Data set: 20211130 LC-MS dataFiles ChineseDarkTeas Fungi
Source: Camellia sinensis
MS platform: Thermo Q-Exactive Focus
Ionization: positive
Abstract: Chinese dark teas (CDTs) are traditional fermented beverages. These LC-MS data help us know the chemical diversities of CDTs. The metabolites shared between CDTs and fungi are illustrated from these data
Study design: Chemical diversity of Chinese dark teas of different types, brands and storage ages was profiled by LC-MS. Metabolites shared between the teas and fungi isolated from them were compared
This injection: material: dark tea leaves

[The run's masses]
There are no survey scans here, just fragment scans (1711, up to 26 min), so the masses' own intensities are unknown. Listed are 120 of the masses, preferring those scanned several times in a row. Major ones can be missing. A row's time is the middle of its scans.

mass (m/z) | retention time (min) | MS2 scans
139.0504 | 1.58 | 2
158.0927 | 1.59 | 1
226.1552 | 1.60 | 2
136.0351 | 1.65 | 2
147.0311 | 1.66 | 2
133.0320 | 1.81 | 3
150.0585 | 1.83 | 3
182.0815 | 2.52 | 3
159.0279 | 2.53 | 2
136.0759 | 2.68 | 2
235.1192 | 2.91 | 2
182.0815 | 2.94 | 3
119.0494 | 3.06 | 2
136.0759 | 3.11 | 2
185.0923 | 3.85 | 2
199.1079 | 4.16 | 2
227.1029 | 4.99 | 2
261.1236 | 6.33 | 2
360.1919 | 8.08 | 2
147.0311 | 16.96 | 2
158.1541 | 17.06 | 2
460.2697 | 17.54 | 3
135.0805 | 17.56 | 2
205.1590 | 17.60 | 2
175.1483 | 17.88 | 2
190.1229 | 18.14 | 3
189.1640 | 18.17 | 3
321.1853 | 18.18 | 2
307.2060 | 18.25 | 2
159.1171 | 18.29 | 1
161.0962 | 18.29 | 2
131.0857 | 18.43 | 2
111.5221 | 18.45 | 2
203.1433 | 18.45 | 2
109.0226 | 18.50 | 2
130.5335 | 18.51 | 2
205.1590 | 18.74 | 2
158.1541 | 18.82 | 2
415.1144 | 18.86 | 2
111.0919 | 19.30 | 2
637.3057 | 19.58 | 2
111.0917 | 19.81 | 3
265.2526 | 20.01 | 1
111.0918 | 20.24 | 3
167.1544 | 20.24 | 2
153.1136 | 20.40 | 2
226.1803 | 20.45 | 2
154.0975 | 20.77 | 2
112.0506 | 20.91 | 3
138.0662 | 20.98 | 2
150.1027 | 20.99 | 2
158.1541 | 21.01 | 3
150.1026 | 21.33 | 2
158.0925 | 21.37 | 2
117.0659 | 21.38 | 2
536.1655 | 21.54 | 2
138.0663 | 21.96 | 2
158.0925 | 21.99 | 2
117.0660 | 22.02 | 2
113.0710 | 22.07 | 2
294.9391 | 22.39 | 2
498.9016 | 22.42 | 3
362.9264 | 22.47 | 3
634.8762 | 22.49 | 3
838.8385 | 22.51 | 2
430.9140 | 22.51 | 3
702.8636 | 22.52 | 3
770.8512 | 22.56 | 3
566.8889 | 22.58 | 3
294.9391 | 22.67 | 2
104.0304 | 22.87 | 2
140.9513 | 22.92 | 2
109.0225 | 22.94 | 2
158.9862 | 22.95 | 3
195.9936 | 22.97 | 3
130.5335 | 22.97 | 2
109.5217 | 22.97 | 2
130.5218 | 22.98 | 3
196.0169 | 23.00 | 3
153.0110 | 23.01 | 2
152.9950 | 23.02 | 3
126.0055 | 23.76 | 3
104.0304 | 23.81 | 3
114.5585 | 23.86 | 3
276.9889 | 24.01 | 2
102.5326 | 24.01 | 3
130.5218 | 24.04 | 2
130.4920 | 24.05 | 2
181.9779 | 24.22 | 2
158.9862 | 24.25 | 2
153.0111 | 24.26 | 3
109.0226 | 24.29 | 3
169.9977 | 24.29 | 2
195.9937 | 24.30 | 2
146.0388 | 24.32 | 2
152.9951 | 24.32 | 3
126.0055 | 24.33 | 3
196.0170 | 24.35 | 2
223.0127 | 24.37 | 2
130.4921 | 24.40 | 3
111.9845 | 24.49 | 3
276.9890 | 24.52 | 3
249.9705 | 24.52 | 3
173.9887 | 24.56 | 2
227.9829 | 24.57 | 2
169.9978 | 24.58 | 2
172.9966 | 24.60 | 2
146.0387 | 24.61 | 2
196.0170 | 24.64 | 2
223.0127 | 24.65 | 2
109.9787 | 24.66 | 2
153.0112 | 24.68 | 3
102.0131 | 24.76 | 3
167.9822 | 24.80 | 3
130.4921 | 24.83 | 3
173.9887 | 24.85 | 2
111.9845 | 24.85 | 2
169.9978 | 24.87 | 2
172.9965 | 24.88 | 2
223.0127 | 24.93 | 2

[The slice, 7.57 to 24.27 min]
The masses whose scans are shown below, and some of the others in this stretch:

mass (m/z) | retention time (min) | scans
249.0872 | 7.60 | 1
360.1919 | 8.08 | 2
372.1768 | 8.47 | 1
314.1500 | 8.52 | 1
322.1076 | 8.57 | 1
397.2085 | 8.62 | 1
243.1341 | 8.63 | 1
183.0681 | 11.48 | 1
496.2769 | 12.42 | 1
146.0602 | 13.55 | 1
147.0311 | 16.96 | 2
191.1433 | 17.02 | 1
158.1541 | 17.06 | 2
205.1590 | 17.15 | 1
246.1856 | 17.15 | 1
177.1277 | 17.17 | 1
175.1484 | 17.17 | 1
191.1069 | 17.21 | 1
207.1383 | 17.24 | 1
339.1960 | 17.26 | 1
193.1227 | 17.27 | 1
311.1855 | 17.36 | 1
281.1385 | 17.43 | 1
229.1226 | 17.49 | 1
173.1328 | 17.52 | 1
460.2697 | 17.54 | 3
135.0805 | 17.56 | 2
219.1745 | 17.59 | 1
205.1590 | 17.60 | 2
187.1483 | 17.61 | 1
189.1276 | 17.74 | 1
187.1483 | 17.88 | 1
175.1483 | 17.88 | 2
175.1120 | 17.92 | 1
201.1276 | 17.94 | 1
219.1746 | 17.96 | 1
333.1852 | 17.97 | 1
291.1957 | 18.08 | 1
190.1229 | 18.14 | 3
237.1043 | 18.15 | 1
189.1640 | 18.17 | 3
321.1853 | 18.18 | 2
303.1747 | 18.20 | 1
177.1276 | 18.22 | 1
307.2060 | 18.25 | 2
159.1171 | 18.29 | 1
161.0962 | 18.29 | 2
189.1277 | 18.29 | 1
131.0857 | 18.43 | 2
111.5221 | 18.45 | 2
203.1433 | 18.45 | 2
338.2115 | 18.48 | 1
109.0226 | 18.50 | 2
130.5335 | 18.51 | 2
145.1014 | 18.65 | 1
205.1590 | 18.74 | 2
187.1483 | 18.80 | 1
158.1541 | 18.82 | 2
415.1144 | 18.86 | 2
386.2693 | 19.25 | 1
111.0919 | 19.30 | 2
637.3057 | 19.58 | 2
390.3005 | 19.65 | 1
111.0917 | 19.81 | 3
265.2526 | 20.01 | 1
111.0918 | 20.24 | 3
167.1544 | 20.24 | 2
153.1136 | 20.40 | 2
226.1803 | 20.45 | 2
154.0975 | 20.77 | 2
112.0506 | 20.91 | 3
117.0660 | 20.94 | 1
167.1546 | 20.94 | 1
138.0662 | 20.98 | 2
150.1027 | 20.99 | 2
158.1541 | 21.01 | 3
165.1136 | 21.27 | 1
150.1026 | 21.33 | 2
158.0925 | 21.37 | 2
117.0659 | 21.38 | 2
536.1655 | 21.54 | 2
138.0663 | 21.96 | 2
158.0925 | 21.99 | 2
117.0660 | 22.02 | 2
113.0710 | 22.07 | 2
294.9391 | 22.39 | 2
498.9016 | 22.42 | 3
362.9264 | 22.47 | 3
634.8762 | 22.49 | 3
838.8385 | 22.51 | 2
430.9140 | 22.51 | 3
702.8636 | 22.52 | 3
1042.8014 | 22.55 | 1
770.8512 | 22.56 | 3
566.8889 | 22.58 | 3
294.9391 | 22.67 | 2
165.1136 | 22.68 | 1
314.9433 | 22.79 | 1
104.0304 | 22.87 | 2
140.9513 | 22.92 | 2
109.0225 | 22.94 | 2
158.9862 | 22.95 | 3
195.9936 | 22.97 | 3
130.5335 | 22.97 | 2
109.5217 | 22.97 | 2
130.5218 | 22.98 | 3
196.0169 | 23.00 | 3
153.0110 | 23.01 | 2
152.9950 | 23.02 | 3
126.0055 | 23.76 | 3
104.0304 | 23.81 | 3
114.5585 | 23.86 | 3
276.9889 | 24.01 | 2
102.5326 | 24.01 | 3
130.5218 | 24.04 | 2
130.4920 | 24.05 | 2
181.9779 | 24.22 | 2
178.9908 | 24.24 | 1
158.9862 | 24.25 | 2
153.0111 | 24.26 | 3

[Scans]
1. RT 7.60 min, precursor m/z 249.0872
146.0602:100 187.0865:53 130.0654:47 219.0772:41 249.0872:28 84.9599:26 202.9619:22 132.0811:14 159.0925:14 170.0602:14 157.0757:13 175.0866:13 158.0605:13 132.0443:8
Ion formula C12H13N2O4+; adduct and structure open. Estimated probability 0.99.
Assigned peaks:
130.0654 C9H8N+ loss of C3H5NO4
132.0443 C8H6NO+ loss of C4H7NO3
132.0811 C9H10N+ loss of C3H3NO4
146.0602 C9H8NO+ loss of C3H5NO3
157.0757 C10H9N2+ loss of C2H4O4
158.0605 C10H8NO+ loss of C2H5NO3
159.0925 C10H11N2+ loss of C2H2O4
170.0602 C11H8NO+ loss of CH5NO3
175.0866 C10H11N2O+ loss of C2H2O3
187.0865 C11H11N2O+ loss of CH2O3
219.0772 C11H11N2O3+ loss of CH2O
249.0872 precursor

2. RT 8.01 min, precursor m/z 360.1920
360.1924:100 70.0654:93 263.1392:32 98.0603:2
Tentatively Pro-Pro-Phe, O=C(O)C(Cc1ccccc1)NC(=O)C1CCCN1C(=O)C1CCCN1 or a related isomer (C19H25N3O4, [M+H]+). Estimated probability 0.69.
Assigned peaks:
70.0654 C4H8N+
263.1392 C14H19N2O3+ loss of C5H7NO
360.1924 precursor

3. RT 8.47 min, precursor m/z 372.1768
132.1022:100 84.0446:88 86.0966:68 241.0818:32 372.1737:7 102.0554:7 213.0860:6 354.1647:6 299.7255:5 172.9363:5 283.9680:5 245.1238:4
Ion formula C16H26N3O7+; adduct and structure open. Estimated probability 1.00. Class: Carboxylic acids and derivatives.
Assigned peaks:
84.0446 C4H6NO+
86.0966 C5H12N+
102.0554 C4H8NO2+
132.1022 C6H14NO2+
241.0818 C10H13N2O5+ loss of C6H13NO2
372.1737 precursor
Structure candidates for C16H27N3O8 [M+H-H2O]+, most likely first:
Glu-Glu-Leu, CC(C)CC(NC(=O)C(CCC(=O)O)NC(=O)C(N)CCC(=O)O)C(=O)O 0.10
Glu-Glu-Ile, CCC(C)C(NC(=O)C(CCC(=O)O)NC(=O)C(N)CCC(=O)O)C(=O)O 0.04
not listed 0.86

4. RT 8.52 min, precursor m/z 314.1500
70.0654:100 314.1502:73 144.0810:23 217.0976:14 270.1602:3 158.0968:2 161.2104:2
[M+H]+ of C17H19N3O3; probably O=C(O)C1Cc2c([nH]c3ccccc23)CN1C(=O)C1CCCN1 or a near isomer. Estimated probability 0.71.
Assigned peaks:
70.0654 C4H8N+
144.0810 C10H10N+ loss of C7H10N2O3
217.0976 C12H13N2O2+ loss of C5H7NO
314.1502 precursor

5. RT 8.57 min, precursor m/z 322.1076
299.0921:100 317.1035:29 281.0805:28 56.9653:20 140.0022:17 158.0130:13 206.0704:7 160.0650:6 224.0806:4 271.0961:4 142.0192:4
Reads as metal adduct ion. Estimated probability 0.56.

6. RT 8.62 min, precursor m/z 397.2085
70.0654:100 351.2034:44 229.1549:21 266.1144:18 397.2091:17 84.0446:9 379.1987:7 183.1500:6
Likely formula C18H28N4O6 ([M+H]+, ion C18H29N4O6+). Estimated probability 0.90. Class: Polypeptides.
Assigned peaks:
70.0654 C4H8N+
84.0446 C4H6NO+
183.1500 C10H19N2O+
229.1549 C11H21N2O3+ loss of C7H8N2O3
266.1144 C12H16N3O4+ loss of C6H13NO2
351.2034 C17H27N4O4+ loss of CH2O2
379.1987 C18H27N4O5+ loss of H2O
397.2091 precursor
Structure candidates for C18H28N4O6 [M+H]+, most likely first:
CCC(C)C(NC(=O)C1CCCN1C(=O)CNC(=O)C1CCC(=O)N1)C(=O)O (in silico) 0.11
CC(C)CC(NC(=O)C1CCCN1C(=O)CNC(=O)C1CCC(=O)N1)C(=O)O (in silico) 0.03
not listed 0.86

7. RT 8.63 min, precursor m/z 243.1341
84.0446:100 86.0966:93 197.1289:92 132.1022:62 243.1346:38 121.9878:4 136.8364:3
Ion formula C11H19N2O4+; adduct and structure open. Estimated probability 1.00.
Assigned peaks:
84.0446 C4H6NO+ loss of C7H13NO3
86.0966 C5H12N+ loss of C6H7NO4
132.1022 C6H14NO2+ loss of C5H5NO2
197.1289 C10H17N2O2+ loss of CH2O2
243.1346 precursor

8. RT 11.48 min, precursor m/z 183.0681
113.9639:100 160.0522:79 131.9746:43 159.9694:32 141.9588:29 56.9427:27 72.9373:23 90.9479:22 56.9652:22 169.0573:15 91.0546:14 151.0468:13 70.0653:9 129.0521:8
By mass alone: 91.0546 C7H7+, 70.0653 C4H8N+.

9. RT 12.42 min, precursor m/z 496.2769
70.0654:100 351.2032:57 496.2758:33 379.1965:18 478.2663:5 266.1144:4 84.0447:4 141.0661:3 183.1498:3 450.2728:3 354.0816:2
Likely formula C23H37N5O7 ([M+H]+, ion C23H38N5O7+). Estimated probability 0.91. Class: Polypeptides.
Assigned peaks:
70.0654 C4H8N+
84.0447 C4H6NO+
266.1144 C12H16N3O4+
351.2032 C17H27N4O4+ loss of C6H11NO3
478.2663 C23H36N5O6+ loss of H2O
496.2758 precursor
Structure candidates for C23H37N5O7 [M+H]+, most likely first:
CCC(C)C(NC(=O)C1CCCN1C(=O)CNC(=O)C1CCC(=O)N1)C(=O)NC(C(=O)O)C(C)C (in silico) 0.08
CC(C)CC(NC(=O)C1CCCN1C(=O)CNC(=O)C1CCC(=O)N1)C(=O)NC(C(=O)O)C(C)C (in silico) 0.06
not listed 0.86

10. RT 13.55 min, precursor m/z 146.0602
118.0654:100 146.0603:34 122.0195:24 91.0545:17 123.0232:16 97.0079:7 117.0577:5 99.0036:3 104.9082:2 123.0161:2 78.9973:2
Ion formula probably C9H8NO+. The call may need more than this one scan. Estimated probability 0.77.
Assigned peaks:
91.0545 C7H7+ loss of C2HNO
118.0654 C8H8N+ loss of CO
146.0603 precursor

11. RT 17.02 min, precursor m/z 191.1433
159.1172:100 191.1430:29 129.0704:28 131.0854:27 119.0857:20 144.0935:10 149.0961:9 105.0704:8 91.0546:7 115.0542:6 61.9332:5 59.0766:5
Ion formula C13H19O+; adduct and structure open. Estimated probability 1.00. Class: Benzene and substituted derivatives.
Assigned peaks:
91.0546 C7H7+ loss of C6H12O
105.0704 C8H9+ loss of C5H10O
119.0857 C9H11+ loss of C4H8O
129.0704 C10H9+
131.0854 C10H11+ loss of C3H8O
144.0935 C11H12+•
149.0961 C10H13O+ loss of C3H6
159.1172 C12H15+ loss of CH4O
191.1430 precursor

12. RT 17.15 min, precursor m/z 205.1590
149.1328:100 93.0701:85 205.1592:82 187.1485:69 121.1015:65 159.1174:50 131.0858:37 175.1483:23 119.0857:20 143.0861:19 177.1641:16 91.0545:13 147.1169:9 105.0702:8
Ion formula C14H21O+; adduct and structure open. Estimated probability 1.00.
Assigned peaks:
91.0545 C7H7+ loss of C7H14O
93.0701 C7H9+ loss of C7H12O
105.0702 C8H9+ loss of C6H12O
119.0857 C9H11+ loss of C5H10O
121.1015 C9H13+ loss of C5H8O
131.0858 C10H11+ loss of C4H10O
143.0861 C11H11+
147.1169 C11H15+ loss of C3H6O
149.1328 C11H17+ loss of C3H4O
159.1174 C12H15+ loss of C2H6O
175.1483 C13H19+ loss of CH2O
177.1641 C13H21+ loss of CO
187.1485 C14H19+ loss of H2O
205.1592 precursor

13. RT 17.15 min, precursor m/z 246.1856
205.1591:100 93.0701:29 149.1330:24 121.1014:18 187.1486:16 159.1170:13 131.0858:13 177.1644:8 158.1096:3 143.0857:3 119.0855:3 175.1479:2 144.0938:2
Ion formula C16H24NO+; adduct and structure open. Estimated probability 0.93.
Assigned peaks:
93.0701 C7H9+ loss of C9H15NO
121.1014 C9H13+ loss of C7H11NO
131.0858 C10H11+ loss of C6H13NO
149.1330 C11H17+ loss of C5H7NO
159.1170 C12H15+ loss of C4H9NO
177.1644 C13H21+ loss of C3H3NO
187.1486 C14H19+ loss of C2H5NO
205.1591 C14H21O+ loss of C2H3N

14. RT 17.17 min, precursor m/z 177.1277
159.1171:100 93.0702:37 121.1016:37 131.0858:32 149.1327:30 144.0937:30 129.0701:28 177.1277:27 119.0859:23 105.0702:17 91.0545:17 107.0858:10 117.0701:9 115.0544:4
Ion formula C12H17O+; adduct and structure open. Estimated probability 1.00.
Assigned peaks:
91.0545 C7H7+ loss of C5H10O
93.0702 C7H9+ loss of C5H8O
105.0702 C8H9+ loss of C4H8O
107.0858 C8H11+ loss of C4H6O
115.0544 C9H7+
117.0701 C9H9+ loss of C3H8O
119.0859 C9H11+ loss of C3H6O
121.1016 C9H13+ loss of C3H4O
129.0701 C10H9+
131.0858 C10H11+ loss of C2H6O
144.0937 C11H12+•
149.1327 C11H17+ loss of CO
159.1171 C12H15+ loss of H2O
177.1277 precursor

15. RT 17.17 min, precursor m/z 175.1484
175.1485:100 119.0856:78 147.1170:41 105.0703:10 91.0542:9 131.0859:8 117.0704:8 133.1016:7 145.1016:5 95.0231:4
Ion formula C13H19+; adduct and structure open. Estimated probability 1.00.
Assigned peaks:
91.0542 C7H7+ loss of C6H12
105.0703 C8H9+ loss of C5H10
117.0704 C9H9+ loss of C4H10
119.0856 C9H11+ loss of C4H8
131.0859 C10H11+ loss of C3H8
133.1016 C10H13+ loss of C3H6
145.1016 C11H13+ loss of C2H6
147.1170 C11H15+ loss of C2H4
175.1485 precursor

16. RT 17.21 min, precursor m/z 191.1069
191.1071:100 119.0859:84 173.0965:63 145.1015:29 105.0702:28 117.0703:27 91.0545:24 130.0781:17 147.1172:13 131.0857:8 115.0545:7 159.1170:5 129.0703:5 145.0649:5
Ion formula C12H15O2+; adduct and structure open. Estimated probability 1.00.
Assigned peaks:
91.0545 C7H7+ loss of C5H8O2
105.0702 C8H9+ loss of C4H6O2
115.0545 C9H7+ loss of C3H8O2
117.0703 C9H9+ loss of C3H6O2
119.0859 C9H11+ loss of C3H4O2
129.0703 C10H9+ loss of C2H6O2
130.0781 C10H10+•
131.0857 C10H11+ loss of C2H4O2
145.0649 C10H9O+ loss of C2H6O
145.1015 C11H13+ loss of CH2O2
147.1172 C11H15+ loss of CO2
173.0965 C12H13O+ loss of H2O
191.1071 precursor

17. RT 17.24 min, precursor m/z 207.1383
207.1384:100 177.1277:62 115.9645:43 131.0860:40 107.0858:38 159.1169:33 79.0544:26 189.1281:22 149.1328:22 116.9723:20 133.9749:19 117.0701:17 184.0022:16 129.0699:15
Ion formula C13H19O2+; adduct and structure open. Estimated probability 0.99.
Assigned peaks:
79.0544 C6H7+ loss of C7H12O2
107.0858 C8H11+ loss of C5H8O2
117.0701 C9H9+ loss of C4H10O2
129.0699 C10H9+
131.0860 C10H11+ loss of C3H8O2
149.1328 C11H17+ loss of C2H2O2
159.1169 C12H15+ loss of CH4O2
177.1277 C12H17O+ loss of CH2O
189.1281 C13H17O+ loss of H2O
207.1384 precursor

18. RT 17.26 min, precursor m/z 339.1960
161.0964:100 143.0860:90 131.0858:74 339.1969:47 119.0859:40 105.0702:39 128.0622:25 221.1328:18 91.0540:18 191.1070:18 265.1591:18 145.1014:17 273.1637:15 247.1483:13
Ion formula C22H27O3+; adduct and structure open. Estimated probability 0.99. Class: Benzene and substituted derivatives.
Assigned peaks:
91.0540 C7H7+
105.0702 C8H9+
119.0859 C9H11+
128.0622 C10H8+•
131.0858 C10H11+
143.0860 C11H11+ loss of C11H16O3
145.1014 C11H13+ loss of C11H14O3
161.0964 C11H13O+ loss of C11H14O2
191.1070 C12H15O2+ loss of C10H12O
221.1328 C17H17+ loss of C5H10O3
247.1483 C19H19+ loss of C3H8O3
265.1591 C19H21O+ loss of C3H6O2
273.1637 C21H21+
339.1969 precursor

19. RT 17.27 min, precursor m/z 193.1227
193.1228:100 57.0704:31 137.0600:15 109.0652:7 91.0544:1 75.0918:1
Likely formula C12H16O2 ([M+H]+, ion C12H17O2+). Estimated probability 0.97. Class: Benzene and substituted derivatives.
Assigned peaks:
57.0704 C4H9+ loss of C8H8O2
109.0652 C7H9O+ loss of C5H8O
137.0600 C8H9O2+ loss of C4H8
193.1228 precursor
Structure candidates for C12H16O2 [M+H]+, most likely first:
3-tert-butyl-4-methoxybenzaldehyde, COc1ccc(C=O)cc1C(C)(C)C 0.10
5-tert-butyl-2-methoxybenzaldehyde, COc1ccc(C(C)(C)C)cc1C=O 0.05
not listed 0.85

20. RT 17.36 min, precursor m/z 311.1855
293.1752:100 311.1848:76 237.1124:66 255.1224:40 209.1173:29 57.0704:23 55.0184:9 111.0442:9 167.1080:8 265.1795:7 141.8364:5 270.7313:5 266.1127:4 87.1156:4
Likely formula C17H26O5 ([M+H]+, ion C17H27O5+). Estimated probability 0.82.
Assigned peaks:
55.0184 C3H3O+
57.0704 C4H9+
111.0442 C6H7O2+
167.1080 C10H15O2+ loss of C7H12O3
209.1173 C12H17O3+ loss of C5H10O2
237.1124 C13H17O4+ loss of C4H10O
255.1224 C13H19O5+ loss of C4H8
265.1795 C16H25O3+ loss of CH2O2
293.1752 C17H25O4+ loss of H2O
311.1848 precursor

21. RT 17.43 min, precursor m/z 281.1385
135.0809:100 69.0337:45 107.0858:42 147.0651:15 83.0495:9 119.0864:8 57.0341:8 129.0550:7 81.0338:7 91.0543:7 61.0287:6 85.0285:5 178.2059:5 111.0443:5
Ion formula C15H21O5+; adduct and structure open. Estimated probability 1.00.
Assigned peaks:
57.0341 C3H5O+
61.0287 C2H5O2+
69.0337 C4H5O+
81.0338 C5H5O+
83.0495 C5H7O+ loss of C10H14O4
85.0285 C4H5O2+ loss of C11H16O3
91.0543 C7H7+ loss of C8H14O5
107.0858 C8H11+ loss of C7H10O5
111.0443 C6H7O2+ loss of C9H14O3
119.0864 C9H11+ loss of C6H10O5
129.0550 C6H9O3+ loss of C9H12O2
135.0809 C9H11O+ loss of C6H10O4
147.0651 C6H11O4+ loss of C9H10O
Structure candidates for C15H22O6 [M+H-H2O]+, most likely first:
Cc1ccc(C2OC(CO)C(O)C(C(O)CO)O2)cc1C 0.27
Cc1ccc(C2OCC(O)C(C(O)C(O)CO)O2)cc1C 0.09
Cc1ccc(C2OCC(O)C(C(O)C(O)CO)O2)c(C)c1 0.07
not listed 0.57

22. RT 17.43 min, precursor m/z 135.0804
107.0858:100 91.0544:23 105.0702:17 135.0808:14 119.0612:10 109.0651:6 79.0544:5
Ion formula C9H11O+; adduct and structure open. Estimated probability 1.00. Class: Benzene and substituted derivatives.
Assigned peaks:
79.0544 C6H7+ loss of C3H4O
91.0544 C7H7+ loss of C2H4O
105.0702 C8H9+ loss of CH2O
107.0858 C8H11+ loss of CO
109.0651 C7H9O+ loss of C2H2
135.0808 precursor

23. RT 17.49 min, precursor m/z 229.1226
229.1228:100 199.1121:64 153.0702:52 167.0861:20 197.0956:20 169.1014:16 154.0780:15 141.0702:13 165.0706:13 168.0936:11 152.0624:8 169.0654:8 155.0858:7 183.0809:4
Ion formula C15H17O2+; adduct and structure open. Estimated probability 1.00.
Assigned peaks:
141.0702 C11H9+ loss of C4H8O2
152.0624 C12H8+•
153.0702 C12H9+ loss of C3H8O2
154.0780 C12H10+•
155.0858 C12H11+ loss of C3H6O2
165.0706 C13H9+
167.0861 C13H11+ loss of C2H6O2
168.0936 C13H12+•
169.0654 C12H9O+ loss of C3H8O
169.1014 C13H13+ loss of C2H4O2
183.0809 C13H11O+ loss of C2H6O
197.0956 C14H13O+ loss of CH4O
199.1121 C14H15O+ loss of CH2O
229.1228 precursor

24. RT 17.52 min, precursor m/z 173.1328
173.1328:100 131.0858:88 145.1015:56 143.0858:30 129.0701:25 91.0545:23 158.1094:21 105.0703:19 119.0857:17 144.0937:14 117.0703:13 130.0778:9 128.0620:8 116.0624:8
Ion formula C13H17+; adduct and structure open. Estimated probability 1.00.
Assigned peaks:
91.0545 C7H7+ loss of C6H10
105.0703 C8H9+ loss of C5H8
117.0703 C9H9+ loss of C4H8
119.0857 C9H11+ loss of C4H6
129.0701 C10H9+ loss of C3H8
130.0778 C10H10+•
131.0858 C10H11+ loss of C3H6
143.0858 C11H11+ loss of C2H6
144.0937 C11H12+•
145.1015 C11H13+ loss of C2H4
158.1094 C12H14+•
173.1328 precursor

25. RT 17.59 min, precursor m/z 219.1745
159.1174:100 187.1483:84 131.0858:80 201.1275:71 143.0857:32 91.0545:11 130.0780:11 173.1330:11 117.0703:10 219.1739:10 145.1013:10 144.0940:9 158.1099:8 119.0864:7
Ion formula C15H23O+; adduct and structure open. Estimated probability 1.00.
Assigned peaks:
91.0545 C7H7+ loss of C8H16O
117.0703 C9H9+ loss of C6H14O
119.0864 C9H11+ loss of C6H12O
130.0780 C10H10+•
131.0858 C10H11+ loss of C5H12O
145.1013 C11H13+ loss of C4H10O
159.1174 C12H15+ loss of C3H8O
173.1330 C13H17+ loss of C2H6O
187.1483 C14H19+ loss of CH4O
219.1739 precursor

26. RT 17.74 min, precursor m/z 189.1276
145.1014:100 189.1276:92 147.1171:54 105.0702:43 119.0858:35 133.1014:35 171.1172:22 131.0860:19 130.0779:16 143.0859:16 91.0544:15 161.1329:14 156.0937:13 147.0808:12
Ion formula C13H17O+; adduct and structure open. Estimated probability 1.00.
Assigned peaks:
91.0544 C7H7+ loss of C6H10O
105.0702 C8H9+ loss of C5H8O
119.0858 C9H11+ loss of C4H6O
130.0779 C10H10+•
131.0860 C10H11+ loss of C3H6O
133.1014 C10H13+ loss of C3H4O
143.0859 C11H11+ loss of C2H6O
145.1014 C11H13+ loss of C2H4O
147.0808 C10H11O+ loss of C3H6
147.1171 C11H15+ loss of C2H2O
156.0937 C12H12+•
161.1329 C12H17+ loss of CO
171.1172 C13H15+ loss of H2O
189.1276 precursor

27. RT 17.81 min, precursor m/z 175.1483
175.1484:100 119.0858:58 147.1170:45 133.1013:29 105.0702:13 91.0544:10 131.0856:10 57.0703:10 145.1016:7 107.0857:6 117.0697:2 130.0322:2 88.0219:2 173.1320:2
Ion formula C13H19+; adduct and structure open. Estimated probability 1.00.
Assigned peaks:
57.0703 C4H9+ loss of C9H10
91.0544 C7H7+ loss of C6H12
105.0702 C8H9+ loss of C5H10
107.0857 C8H11+ loss of C5H8
119.0858 C9H11+ loss of C4H8
131.0856 C10H11+ loss of C3H8
133.1013 C10H13+ loss of C3H6
145.1016 C11H13+ loss of C2H6
147.1170 C11H15+ loss of C2H4
175.1484 precursor
Structure candidates for C13H20O [M+H-H2O]+, most likely first:
2,5,5-trimethyl-1,3,6,7-tetrahydronaphthalen-2-ol, CC1(O)CC=C2C(=CCCC2(C)C)C1 0.12
CC1=CC2=CC(O)CC(C)(C)C2CC1 (in silico) 0.03
not listed 0.85

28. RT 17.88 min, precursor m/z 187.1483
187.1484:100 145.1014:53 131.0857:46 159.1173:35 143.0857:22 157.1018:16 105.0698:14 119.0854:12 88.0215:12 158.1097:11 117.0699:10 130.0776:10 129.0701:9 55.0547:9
Ion formula C14H19+; adduct and structure open. Estimated probability 0.99.
Assigned peaks:
55.0547 C4H7+ loss of C10H12
105.0698 C8H9+ loss of C6H10
117.0699 C9H9+ loss of C5H10
119.0854 C9H11+ loss of C5H8
129.0701 C10H9+ loss of C4H10
130.0776 C10H10+•
131.0857 C10H11+ loss of C4H8
143.0857 C11H11+ loss of C3H8
145.1014 C11H13+ loss of C3H6
157.1018 C12H13+ loss of C2H6
158.1097 C12H14+•
159.1173 C12H15+ loss of C2H4
187.1484 precursor

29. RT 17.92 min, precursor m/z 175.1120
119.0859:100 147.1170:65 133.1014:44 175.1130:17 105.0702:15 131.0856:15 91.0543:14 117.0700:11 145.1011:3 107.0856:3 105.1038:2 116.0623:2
Ion formula C12H15O+; adduct and structure open. Estimated probability 1.00.
Assigned peaks:
91.0543 C7H7+ loss of C5H8O
105.0702 C8H9+ loss of C4H6O
117.0700 C9H9+ loss of C3H6O
119.0859 C9H11+ loss of C3H4O
131.0856 C10H11+ loss of C2H4O
133.1014 C10H13+ loss of C2H2O
147.1170 C11H15+ loss of CO
175.1130 precursor

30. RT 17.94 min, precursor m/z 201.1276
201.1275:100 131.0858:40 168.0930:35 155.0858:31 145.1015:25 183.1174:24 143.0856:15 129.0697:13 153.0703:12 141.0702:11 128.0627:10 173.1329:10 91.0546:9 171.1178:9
Ion formula C14H17O+; adduct and structure open. Estimated probability 0.98.
Assigned peaks:
91.0546 C7H7+ loss of C7H10O
128.0627 C10H8+•
129.0697 C10H9+ loss of C4H8O
131.0858 C10H11+ loss of C4H6O
141.0702 C11H9+ loss of C3H8O
143.0856 C11H11+ loss of C3H6O
145.1015 C11H13+ loss of C3H4O
153.0703 C12H9+
155.0858 C12H11+ loss of C2H6O
168.0930 C13H12+•
171.1178 C13H15+ loss of CH2O
173.1329 C13H17+ loss of CO
183.1174 C14H15+ loss of H2O
201.1275 precursor

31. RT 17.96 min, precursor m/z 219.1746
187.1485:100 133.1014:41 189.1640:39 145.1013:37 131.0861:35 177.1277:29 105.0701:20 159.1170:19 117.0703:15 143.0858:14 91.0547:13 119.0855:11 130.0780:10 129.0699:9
Ion formula C15H23O+; adduct and structure open. Estimated probability 1.00.
Assigned peaks:
91.0547 C7H7+ loss of C8H16O
105.0701 C8H9+ loss of C7H14O
117.0703 C9H9+ loss of C6H14O
119.0855 C9H11+ loss of C6H12O
131.0861 C10H11+ loss of C5H12O
133.1014 C10H13+ loss of C5H10O
145.1013 C11H13+ loss of C4H10O
159.1170 C12H15+ loss of C3H8O
177.1277 C12H17O+ loss of C3H6
187.1485 C14H19+ loss of CH4O
189.1640 C14H21+ loss of CH2O

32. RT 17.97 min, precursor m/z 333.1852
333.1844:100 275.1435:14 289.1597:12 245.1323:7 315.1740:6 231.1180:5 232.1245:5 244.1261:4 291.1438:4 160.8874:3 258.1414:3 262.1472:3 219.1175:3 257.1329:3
Ion formula C23H25O2+; adduct and structure open. Estimated probability 0.91.
Assigned peaks:
219.1175 C17H15+ loss of C6H10O2
231.1180 C18H15+ loss of C5H10O2
232.1245 C18H16+•
244.1261 C19H16+•
245.1323 C19H17+ loss of C4H8O2
257.1329 C20H17+ loss of C3H8O2
258.1414 C20H18+•
275.1435 C20H19O+ loss of C3H6O
289.1597 C21H21O+ loss of C2H4O
333.1844 precursor
Structure candidates for C23H24O2 [M+H]+, most likely first:
CC12COCC(C)(C(c3ccccc3)=C1c1ccccc1)C(C=O)C2 0.13
CC12C=CC(=O)C=C1C1CC1C1=C2CCC23C(=O)CCC2(C)CC=C13 0.09
not listed 0.78

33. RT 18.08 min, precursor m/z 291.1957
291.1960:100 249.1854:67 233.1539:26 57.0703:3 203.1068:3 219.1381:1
Ion formula C18H27O3+; adduct and structure open. Estimated probability 1.00.
Assigned peaks:
57.0703 C4H9+
203.1068 C13H15O2+ loss of C5H12O
233.1539 C15H21O2+ loss of C3H6O
249.1854 C16H25O2+ loss of C2H2O
291.1960 precursor

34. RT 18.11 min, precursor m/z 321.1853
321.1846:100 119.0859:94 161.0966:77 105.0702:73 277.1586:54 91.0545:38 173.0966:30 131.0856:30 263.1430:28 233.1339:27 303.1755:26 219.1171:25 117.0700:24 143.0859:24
Ion formula C22H25O2+; adduct and structure open. Estimated probability 0.98.
Assigned peaks:
91.0545 C7H7+
105.0702 C8H9+
117.0700 C9H9+
119.0859 C9H11+
131.0856 C10H11+ loss of C12H14O2
143.0859 C11H11+ loss of C11H14O2
161.0966 C11H13O+ loss of C11H12O
173.0966 C12H13O+ loss of C10H12O
219.1171 C17H15+ loss of C5H10O2
233.1339 C18H17+ loss of C4H8O2
263.1430 C19H19O+ loss of C3H6O
277.1586 C20H21O+ loss of C2H4O
303.1755 C22H23O+ loss of H2O
321.1846 precursor

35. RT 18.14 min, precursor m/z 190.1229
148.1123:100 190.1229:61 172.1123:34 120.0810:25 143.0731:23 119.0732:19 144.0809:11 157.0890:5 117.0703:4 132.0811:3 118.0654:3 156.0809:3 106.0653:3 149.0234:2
Likely formula C12H15NO ([M+H]+, ion C12H16NO+). Estimated probability 0.91.
Assigned peaks:
119.0732 C8H9N+•
120.0810 C8H10N+ loss of C4H6O
143.0731 C10H9N+•
144.0809 C10H10N+ loss of C2H6O
148.1123 C10H14N+ loss of C2H2O
172.1123 C12H14N+ loss of H2O
190.1229 precursor

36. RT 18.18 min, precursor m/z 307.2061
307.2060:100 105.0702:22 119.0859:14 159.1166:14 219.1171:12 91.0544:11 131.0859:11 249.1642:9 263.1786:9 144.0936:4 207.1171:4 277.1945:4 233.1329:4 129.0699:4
Ion formula C22H27O+; adduct and structure open. Estimated probability 0.96.
Assigned peaks:
91.0544 C7H7+
105.0702 C8H9+
119.0859 C9H11+ loss of C13H16O
129.0699 C10H9+ loss of C12H18O
131.0859 C10H11+ loss of C12H16O
144.0936 C11H12+•
159.1166 C12H15+ loss of C10H12O
207.1171 C16H15+ loss of C6H12O
219.1171 C17H15+ loss of C5H12O
233.1329 C18H17+ loss of C4H10O
249.1642 C19H21+ loss of C3H6O
307.2060 precursor

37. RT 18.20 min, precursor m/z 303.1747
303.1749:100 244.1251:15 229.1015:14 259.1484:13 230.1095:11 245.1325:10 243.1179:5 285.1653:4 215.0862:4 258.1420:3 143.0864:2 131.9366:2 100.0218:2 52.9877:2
Ion formula C22H23O+; adduct and structure open. Estimated probability 0.98.
Assigned peaks:
143.0864 C11H11+ loss of C11H12O
215.0862 C17H11+ loss of C5H12O
229.1015 C18H13+ loss of C4H10O
230.1095 C18H14+•
243.1179 C19H15+ loss of C3H8O
244.1251 C19H16+•
245.1325 C19H17+ loss of C3H6O
259.1484 C20H19+ loss of C2H4O
285.1653 C22H21+ loss of H2O
303.1749 precursor

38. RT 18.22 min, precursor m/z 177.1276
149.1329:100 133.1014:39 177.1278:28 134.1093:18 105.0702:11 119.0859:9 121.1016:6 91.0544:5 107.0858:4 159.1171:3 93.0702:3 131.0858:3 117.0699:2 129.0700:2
Ion formula C12H17O+; adduct and structure open. Estimated probability 1.00. Class: Benzene and substituted derivatives.
Assigned peaks:
91.0544 C7H7+ loss of C5H10O
105.0702 C8H9+ loss of C4H8O
119.0859 C9H11+ loss of C3H6O
121.1016 C9H13+ loss of C3H4O
133.1014 C10H13+ loss of C2H4O
134.1093 C10H14+•
149.1329 C11H17+ loss of CO
177.1278 precursor

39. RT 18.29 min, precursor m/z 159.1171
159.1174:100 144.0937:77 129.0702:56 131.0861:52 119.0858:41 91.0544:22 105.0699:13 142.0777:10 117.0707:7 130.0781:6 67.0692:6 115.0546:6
Ion formula C12H15+; adduct and structure open. Estimated probability 1.00.
Assigned peaks:
91.0544 C7H7+ loss of C5H8
105.0699 C8H9+ loss of C4H6
115.0546 C9H7+ loss of C3H8
117.0707 C9H9+ loss of C3H6
119.0858 C9H11+ loss of C3H4
129.0702 C10H9+ loss of C2H6
131.0861 C10H11+ loss of C2H4
144.0937 C11H12+•
159.1174 precursor

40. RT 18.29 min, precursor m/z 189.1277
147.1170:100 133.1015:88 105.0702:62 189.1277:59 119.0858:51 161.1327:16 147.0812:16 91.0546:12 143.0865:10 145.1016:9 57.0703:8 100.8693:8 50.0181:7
Ion formula C13H17O+; adduct and structure open. Estimated probability 1.00.
Assigned peaks:
57.0703 C4H9+ loss of C9H8O
91.0546 C7H7+ loss of C6H10O
105.0702 C8H9+ loss of C5H8O
119.0858 C9H11+ loss of C4H6O
133.1015 C10H13+ loss of C3H4O
143.0865 C11H11+ loss of C2H6O
145.1016 C11H13+ loss of C2H4O
147.0812 C10H11O+ loss of C3H6
147.1170 C11H15+ loss of C2H2O
161.1327 C12H17+ loss of CO
189.1277 precursor

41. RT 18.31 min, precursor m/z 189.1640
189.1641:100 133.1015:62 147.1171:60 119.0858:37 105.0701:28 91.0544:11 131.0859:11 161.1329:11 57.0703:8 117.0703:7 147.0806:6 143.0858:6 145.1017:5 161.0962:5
Ion formula C14H21+; adduct and structure open. Estimated probability 1.00.
Assigned peaks:
57.0703 C4H9+ loss of C10H12
91.0544 C7H7+ loss of C7H14
105.0701 C8H9+ loss of C6H12
117.0703 C9H9+ loss of C5H12
119.0858 C9H11+ loss of C5H10
131.0859 C10H11+ loss of C4H10
133.1015 C10H13+ loss of C4H8
145.1017 C11H13+ loss of C3H8
147.1171 C11H15+ loss of C3H6
161.1329 C12H17+ loss of C2H4
189.1641 precursor

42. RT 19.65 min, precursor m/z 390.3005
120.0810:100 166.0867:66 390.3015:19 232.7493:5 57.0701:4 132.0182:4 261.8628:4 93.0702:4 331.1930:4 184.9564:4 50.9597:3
[M+H]+ of C24H39NO3; probably Phe-C15:0, CCCCCCCCCCCCCCC(=O)NC(Cc1ccccc1)C(=O)O or a near isomer. Estimated probability 0.70. Class: Carboxylic acids and derivatives.
Assigned peaks:
57.0701 C4H9+
93.0702 C7H9+
120.0810 C8H10N+
166.0867 C9H12NO2+
390.3015 precursor

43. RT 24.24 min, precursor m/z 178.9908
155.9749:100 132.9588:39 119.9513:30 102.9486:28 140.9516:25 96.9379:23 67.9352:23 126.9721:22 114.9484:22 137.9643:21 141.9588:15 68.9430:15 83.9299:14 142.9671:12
Reads as inorganic or metal-containing ion. Estimated probability 0.80.

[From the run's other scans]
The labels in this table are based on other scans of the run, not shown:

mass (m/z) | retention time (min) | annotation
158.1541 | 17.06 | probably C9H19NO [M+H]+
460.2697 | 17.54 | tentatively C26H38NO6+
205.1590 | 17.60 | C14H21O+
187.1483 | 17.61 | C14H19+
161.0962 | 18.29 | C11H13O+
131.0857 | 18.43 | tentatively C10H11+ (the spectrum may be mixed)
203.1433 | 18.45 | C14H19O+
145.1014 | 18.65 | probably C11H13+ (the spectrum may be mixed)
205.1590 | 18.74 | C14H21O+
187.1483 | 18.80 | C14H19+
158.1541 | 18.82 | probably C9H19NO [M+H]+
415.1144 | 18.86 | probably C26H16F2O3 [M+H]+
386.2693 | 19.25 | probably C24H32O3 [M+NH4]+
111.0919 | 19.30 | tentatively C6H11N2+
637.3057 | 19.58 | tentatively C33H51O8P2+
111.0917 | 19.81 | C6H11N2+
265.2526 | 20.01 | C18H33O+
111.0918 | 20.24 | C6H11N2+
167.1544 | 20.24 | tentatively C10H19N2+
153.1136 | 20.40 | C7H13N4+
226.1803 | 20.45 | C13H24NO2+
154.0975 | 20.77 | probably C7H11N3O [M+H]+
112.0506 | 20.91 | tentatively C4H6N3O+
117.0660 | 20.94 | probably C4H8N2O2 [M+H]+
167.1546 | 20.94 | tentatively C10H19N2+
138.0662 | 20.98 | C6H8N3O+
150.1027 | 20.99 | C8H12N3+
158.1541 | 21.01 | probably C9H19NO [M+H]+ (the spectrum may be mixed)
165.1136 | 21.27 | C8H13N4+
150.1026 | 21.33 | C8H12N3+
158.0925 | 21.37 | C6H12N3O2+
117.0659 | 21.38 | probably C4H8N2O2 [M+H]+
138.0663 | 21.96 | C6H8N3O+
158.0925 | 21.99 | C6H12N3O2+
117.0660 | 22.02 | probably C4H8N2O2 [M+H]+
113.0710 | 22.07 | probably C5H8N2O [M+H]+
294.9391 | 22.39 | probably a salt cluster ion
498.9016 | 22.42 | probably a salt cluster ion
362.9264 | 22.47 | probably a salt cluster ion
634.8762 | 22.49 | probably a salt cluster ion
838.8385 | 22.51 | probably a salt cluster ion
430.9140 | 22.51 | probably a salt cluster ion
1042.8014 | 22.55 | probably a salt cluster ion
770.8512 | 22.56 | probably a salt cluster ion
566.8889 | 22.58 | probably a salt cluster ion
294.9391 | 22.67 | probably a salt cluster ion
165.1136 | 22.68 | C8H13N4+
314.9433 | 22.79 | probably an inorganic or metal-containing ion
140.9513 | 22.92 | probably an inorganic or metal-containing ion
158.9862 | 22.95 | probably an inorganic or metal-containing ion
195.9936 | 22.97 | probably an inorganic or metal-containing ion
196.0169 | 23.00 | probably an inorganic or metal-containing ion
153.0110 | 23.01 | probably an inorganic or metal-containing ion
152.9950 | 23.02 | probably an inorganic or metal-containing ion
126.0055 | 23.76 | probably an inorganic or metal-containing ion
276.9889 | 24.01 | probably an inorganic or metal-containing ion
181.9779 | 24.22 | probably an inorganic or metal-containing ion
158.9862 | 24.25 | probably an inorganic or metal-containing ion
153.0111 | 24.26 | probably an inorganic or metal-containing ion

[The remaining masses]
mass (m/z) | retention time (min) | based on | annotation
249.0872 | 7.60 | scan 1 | C12H13N2O4+
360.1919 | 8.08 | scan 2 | tentatively Pro-Pro-Phe or an isomer, C19H25N3O4 [M+H]+
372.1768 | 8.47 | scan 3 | C16H26N3O7+
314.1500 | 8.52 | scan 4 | likely O=C(O)C1Cc2c([nH]c3ccccc23)CN1C(=O)C1CCCN1 or an isomer, C17H19N3O3 [M+H]+
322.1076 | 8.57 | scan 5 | probably a metal adduct ion
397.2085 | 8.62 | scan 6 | probably C18H28N4O6 [M+H]+
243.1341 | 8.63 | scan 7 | C11H19N2O4+
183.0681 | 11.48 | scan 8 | unassigned
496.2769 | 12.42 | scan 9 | probably C23H37N5O7 [M+H]+
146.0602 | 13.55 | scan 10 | tentatively C9H8NO+
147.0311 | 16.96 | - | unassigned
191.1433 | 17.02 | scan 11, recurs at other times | C13H19O+ (perhaps background, or a peak's tail)
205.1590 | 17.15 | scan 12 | C14H21O+
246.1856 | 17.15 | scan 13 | C16H24NO+
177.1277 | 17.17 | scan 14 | C12H17O+
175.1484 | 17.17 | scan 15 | C13H19+
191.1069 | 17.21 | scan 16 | C12H15O2+
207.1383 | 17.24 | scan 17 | C13H19O2+
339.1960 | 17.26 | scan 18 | C22H27O3+
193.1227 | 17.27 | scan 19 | probably C12H16O2 [M+H]+
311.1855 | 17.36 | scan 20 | probably C17H26O5 [M+H]+
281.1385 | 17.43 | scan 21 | C15H21O5+
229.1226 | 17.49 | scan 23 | C15H17O2+
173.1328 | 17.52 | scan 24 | C13H17+
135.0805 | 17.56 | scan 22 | C9H11O+
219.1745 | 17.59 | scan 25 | C15H23O+
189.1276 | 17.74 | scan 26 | C13H17O+
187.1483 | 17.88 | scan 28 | C14H19+
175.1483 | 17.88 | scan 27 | C13H19+
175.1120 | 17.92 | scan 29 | C12H15O+
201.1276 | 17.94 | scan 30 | C14H17O+
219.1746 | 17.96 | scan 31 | C15H23O+
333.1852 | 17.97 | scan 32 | C23H25O2+
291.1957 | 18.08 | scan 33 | C18H27O3+
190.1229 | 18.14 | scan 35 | probably C12H15NO [M+H]+
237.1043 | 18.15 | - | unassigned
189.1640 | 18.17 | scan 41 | C14H21+
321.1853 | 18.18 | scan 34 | C22H25O2+
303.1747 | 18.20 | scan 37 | C22H23O+
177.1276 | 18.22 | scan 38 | C12H17O+
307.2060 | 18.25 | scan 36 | C22H27O+
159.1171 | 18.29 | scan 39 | C12H15+
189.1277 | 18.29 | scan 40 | C13H17O+
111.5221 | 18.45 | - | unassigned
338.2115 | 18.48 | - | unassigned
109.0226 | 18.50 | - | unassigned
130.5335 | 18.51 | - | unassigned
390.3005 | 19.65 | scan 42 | likely Phe-C15:0 or an isomer, C24H39NO3 [M+H]+
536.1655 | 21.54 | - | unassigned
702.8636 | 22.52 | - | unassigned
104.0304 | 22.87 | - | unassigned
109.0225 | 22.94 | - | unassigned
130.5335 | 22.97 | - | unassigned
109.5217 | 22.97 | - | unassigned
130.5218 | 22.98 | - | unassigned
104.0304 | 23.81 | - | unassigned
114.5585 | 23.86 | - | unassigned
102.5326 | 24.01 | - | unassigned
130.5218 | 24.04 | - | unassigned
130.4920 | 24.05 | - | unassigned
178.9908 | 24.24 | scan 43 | probably an inorganic or metal-containing ion